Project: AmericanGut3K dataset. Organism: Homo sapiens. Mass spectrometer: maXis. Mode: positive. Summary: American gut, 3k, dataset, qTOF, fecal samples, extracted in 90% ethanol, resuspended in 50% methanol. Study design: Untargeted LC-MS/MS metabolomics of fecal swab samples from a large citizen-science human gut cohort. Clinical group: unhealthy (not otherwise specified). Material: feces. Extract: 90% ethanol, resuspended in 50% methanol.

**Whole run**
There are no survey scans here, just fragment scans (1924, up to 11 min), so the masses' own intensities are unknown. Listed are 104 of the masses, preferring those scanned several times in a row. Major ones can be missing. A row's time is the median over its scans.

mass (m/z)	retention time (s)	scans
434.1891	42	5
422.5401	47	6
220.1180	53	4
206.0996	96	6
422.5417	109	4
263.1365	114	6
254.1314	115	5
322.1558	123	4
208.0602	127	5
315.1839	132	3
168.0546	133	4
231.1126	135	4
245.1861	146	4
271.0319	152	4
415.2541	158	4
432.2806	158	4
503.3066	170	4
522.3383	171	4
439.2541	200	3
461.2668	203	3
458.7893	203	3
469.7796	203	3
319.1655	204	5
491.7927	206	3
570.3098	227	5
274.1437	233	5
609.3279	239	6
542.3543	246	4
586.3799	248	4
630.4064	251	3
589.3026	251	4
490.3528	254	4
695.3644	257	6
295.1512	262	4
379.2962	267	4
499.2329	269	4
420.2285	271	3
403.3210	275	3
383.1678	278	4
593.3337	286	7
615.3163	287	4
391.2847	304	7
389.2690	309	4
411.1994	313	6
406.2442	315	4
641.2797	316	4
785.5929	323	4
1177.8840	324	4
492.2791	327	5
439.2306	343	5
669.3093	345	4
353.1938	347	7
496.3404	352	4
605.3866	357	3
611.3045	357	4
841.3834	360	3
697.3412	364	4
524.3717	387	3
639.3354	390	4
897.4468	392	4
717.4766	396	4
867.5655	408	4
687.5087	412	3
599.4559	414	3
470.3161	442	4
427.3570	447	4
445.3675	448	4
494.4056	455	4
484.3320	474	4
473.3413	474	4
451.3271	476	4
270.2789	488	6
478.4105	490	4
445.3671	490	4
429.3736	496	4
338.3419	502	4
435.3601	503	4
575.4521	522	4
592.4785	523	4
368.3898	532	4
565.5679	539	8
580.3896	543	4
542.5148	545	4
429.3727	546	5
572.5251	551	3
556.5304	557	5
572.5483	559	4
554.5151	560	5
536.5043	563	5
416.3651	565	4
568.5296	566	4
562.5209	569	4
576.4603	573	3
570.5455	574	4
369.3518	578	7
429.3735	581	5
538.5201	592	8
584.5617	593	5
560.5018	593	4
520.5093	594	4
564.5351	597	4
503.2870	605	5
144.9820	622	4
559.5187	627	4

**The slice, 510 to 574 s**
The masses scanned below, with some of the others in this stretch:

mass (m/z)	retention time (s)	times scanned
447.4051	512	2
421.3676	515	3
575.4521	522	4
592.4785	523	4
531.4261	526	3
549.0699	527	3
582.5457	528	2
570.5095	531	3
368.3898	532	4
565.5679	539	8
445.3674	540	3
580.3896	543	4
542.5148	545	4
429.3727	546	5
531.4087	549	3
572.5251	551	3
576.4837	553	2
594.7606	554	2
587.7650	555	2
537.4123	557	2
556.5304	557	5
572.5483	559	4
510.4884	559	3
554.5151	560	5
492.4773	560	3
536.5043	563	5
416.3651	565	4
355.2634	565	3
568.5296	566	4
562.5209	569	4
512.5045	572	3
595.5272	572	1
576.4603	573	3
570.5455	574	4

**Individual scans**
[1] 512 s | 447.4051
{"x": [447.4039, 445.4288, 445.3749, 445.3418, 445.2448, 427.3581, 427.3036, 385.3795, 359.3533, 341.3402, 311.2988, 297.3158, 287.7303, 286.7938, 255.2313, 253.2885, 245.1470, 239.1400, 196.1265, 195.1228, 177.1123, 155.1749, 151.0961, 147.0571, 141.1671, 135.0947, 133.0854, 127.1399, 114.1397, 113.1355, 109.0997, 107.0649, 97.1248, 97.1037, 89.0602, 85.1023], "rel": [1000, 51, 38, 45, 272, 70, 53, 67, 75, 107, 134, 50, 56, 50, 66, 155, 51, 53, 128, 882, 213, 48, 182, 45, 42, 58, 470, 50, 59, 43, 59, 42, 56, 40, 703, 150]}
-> C26H55O5+; most likely C26H54O5 as [M+H]+. No structure assigned.
Ranked candidates for C26H54O5 [M+H]+:
  2-[2-[2-(2-octadecoxyethoxy)ethoxy]ethoxy]ethanol, CCCCCCCCCCCCCCCCCCOCCOCCOCCOCCO 0.49
  not listed 0.51
Peaks:
  151.0961 C6H15O4+
  195.1228 C8H19O5+
  253.2885 C18H37+
  297.3158 C20H41O+
  341.3402 C22H45O2+
  359.3533 C22H47O3+ (C4H8O2 lost)
  447.4039 precursor

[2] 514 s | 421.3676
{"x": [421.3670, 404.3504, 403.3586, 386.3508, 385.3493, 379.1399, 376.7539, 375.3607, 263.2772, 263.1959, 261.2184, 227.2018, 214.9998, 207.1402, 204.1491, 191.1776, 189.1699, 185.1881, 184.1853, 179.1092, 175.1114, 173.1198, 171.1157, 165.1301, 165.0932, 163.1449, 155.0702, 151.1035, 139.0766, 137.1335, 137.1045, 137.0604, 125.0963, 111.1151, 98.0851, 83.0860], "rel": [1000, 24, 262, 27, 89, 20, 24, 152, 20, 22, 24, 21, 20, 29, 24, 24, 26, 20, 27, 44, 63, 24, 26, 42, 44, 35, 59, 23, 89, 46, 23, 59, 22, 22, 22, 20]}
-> Composition C27H49O3+; not identified further.

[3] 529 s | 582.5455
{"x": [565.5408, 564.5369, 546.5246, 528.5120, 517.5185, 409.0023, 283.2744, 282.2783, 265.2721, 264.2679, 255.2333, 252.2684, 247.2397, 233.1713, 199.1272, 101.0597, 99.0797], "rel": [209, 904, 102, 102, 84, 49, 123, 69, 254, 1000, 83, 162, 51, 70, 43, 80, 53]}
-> C36H72NO4+; most likely C36H71NO4 as [M+H]+. No structure assigned. Class: Sphingolipids.
Peaks:
  99.0797 C6H11O+
  101.0597 C5H9O2+
  252.2684 C17H34N+
  264.2679 C18H34N+
  282.2783 C18H36NO+
  546.5246 C36H68NO2+ (2 H2O lost)
  564.5369 C36H70NO3+ (H2O lost)

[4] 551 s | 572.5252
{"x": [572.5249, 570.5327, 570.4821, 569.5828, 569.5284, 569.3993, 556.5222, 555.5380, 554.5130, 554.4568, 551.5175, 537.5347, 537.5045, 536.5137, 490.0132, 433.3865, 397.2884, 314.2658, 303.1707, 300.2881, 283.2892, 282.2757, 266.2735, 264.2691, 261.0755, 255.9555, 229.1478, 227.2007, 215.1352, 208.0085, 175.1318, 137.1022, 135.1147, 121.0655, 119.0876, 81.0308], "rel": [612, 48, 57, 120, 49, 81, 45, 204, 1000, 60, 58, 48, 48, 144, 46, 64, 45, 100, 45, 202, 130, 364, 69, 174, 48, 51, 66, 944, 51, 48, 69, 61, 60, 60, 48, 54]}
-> C34H70NO5+; most likely C34H69NO5 as [M+H]+. No structure assigned.
Peaks:
  121.0655 C8H9O+
  227.2007 C14H27O2+
  264.2691 C18H34N+
  554.5130 C34H68NO4+ (H2O lost)
  572.5249 precursor

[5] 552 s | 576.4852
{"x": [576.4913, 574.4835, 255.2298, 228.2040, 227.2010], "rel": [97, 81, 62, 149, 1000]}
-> Ion formula probably C32H66NO7+. This ion alone may not settle the call.
Peaks:
  227.2010 C14H27O2+

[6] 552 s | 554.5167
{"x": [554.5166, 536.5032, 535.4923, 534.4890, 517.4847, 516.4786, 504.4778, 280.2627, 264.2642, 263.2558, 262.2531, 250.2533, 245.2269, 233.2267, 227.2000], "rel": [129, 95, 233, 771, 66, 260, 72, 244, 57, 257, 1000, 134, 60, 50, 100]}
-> Composition C34H68NO4+; not identified further. A better scan would help confirm this.

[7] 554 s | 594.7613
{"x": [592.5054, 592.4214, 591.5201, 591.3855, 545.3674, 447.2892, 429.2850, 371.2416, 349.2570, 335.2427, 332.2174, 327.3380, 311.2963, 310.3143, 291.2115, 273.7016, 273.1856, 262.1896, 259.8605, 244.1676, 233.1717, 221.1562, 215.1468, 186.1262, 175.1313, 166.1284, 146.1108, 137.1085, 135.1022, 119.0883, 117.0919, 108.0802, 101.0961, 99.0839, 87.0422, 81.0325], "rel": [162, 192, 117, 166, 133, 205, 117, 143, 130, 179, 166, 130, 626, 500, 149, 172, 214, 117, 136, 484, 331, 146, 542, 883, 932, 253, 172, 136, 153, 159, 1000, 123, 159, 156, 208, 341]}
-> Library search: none. No confident formula. Low-mass fragments fit 135.1022 C6H15O3+, 108.0802 C7H10N+, 101.0961 C6H13O+.

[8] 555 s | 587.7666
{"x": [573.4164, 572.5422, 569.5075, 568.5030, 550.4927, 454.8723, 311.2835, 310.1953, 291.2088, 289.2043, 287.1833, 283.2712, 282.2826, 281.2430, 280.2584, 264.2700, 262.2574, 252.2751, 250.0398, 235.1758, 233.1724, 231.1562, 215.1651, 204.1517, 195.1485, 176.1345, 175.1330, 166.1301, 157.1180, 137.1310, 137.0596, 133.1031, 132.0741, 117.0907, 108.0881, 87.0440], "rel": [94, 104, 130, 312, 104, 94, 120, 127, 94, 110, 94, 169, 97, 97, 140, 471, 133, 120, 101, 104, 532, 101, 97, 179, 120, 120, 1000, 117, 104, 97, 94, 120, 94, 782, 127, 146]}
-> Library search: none. No confident formula. Low-mass fragments fit 87.0440 C4H7O2+.

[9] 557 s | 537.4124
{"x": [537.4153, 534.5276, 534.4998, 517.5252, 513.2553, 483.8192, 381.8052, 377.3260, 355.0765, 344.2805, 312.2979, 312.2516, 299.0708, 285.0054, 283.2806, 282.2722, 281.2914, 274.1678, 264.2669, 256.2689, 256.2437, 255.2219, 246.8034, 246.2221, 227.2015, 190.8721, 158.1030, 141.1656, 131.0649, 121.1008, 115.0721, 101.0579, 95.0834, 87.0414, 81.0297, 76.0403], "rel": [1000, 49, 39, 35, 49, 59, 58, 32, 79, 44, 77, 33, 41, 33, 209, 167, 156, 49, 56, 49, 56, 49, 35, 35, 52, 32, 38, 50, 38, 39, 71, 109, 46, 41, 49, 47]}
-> Ion formula probably C30H58NaO6+. This ion alone may not settle the call.

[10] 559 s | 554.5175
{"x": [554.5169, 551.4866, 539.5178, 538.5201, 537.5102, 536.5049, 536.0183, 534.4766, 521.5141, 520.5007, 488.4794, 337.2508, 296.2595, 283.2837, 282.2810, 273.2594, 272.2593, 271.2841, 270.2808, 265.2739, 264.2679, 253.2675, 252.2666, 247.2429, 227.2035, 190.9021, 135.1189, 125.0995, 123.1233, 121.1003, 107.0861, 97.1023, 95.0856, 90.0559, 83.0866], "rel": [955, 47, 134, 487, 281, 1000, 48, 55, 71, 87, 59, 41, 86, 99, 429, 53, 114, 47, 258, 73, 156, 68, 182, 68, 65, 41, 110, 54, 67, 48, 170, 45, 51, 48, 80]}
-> Composition C34H68NO4+; not identified further. A better scan would help confirm this.

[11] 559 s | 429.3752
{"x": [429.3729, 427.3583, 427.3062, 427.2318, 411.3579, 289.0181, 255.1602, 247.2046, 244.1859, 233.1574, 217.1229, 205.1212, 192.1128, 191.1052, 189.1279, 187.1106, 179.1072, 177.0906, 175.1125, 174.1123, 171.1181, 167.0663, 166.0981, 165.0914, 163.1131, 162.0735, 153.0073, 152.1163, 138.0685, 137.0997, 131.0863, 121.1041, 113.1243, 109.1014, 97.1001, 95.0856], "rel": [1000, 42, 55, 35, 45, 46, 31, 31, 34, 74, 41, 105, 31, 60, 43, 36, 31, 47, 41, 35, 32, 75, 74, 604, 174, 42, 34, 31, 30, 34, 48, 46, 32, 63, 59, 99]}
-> Composition C29H49O2+; not identified further. A better scan would help confirm this.
Peaks:
  95.0856 C7H11+
  109.1014 C8H13+
  131.0863 C10H11+
  165.0914 C10H13O2+
  166.0981 C10H14O2+•
  175.1125 C12H15O+
  177.0906 C11H13O2+
  179.1072 C11H15O2+
  189.1279 C13H17O+
  217.1229 C14H17O2+
  429.3729 precursor

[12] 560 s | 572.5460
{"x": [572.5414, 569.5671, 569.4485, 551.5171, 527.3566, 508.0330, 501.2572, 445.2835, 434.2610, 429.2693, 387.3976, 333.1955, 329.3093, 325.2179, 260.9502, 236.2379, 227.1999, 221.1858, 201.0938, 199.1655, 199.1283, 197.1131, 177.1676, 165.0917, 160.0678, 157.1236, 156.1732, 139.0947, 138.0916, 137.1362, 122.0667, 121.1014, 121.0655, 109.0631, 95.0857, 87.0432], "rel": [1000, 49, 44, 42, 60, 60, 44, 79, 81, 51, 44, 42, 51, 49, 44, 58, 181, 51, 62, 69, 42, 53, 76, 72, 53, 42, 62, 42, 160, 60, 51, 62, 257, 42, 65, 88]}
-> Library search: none. No confident formula. Low-mass fragments fit 165.0917 C10H13O2+, 138.0916 C8H12NO+, 121.1014 C9H13+, 121.0655 C8H9O+, 95.0857 C7H11+.

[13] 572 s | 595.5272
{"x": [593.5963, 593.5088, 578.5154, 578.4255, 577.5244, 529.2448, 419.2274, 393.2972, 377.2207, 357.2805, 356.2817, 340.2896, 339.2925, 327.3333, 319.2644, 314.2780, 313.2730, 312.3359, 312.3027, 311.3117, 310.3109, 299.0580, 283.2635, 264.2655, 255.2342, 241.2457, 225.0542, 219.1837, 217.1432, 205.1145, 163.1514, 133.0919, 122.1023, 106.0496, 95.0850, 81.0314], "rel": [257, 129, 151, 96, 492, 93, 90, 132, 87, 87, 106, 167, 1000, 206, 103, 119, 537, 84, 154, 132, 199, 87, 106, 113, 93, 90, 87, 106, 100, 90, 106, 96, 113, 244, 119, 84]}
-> Composition C37H71O5+; not identified further. A better scan would help confirm this.

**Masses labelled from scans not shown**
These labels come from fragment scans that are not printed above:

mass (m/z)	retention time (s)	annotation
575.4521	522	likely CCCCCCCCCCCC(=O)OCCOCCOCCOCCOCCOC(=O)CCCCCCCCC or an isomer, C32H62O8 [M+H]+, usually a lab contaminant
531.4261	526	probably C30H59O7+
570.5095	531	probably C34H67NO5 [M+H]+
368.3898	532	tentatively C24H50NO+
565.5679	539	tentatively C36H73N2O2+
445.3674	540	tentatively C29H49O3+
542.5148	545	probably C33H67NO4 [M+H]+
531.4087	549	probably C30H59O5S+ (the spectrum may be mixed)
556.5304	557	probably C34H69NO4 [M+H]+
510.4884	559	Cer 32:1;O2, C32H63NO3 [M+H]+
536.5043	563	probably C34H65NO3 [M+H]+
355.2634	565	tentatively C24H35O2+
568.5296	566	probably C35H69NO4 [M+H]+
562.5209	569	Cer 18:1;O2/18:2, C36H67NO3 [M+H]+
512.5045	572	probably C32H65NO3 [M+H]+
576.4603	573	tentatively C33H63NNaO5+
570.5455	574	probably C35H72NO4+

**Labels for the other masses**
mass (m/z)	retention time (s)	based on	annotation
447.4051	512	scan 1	probably C26H54O5 [M+H]+
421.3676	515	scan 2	probably C27H49O3+
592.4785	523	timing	probably [M+NH4]+ of the molecule that gives 575.4521 (C32H62O8), usually a lab contaminant
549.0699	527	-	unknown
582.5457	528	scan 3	probably C36H71NO4 [M+H]+
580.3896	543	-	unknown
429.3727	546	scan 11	probably C29H49O2+
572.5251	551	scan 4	probably C34H69NO5 [M+H]+
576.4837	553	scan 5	tentatively C32H66NO7+
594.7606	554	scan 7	unknown
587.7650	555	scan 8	unknown
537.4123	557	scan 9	tentatively C30H58NaO6+
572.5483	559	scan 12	unknown
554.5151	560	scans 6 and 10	probably C34H68NO4+
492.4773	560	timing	probably [M+H-H2O]+ of the molecule that gives 510.4884 (Cer 32:1;O2)
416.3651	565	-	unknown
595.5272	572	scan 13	probably C37H71O5+

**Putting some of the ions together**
- At 522 s, 2 masses probably come from one molecule, likely CCCCCCCCCCCC(=O)OCCOCCOCCOCCOCCOC(=O)CCCCCCCCC or an isomer (C32H62O8), usually a lab contaminant: 575.4521 [M+H]+ and 592.4785 [M+NH4]+.
- At 559 s, 2 masses probably come from one molecule, Cer 32:1;O2 (C32H63NO3): 510.4884 [M+H]+ and 492.4773 [M+H-H2O]+.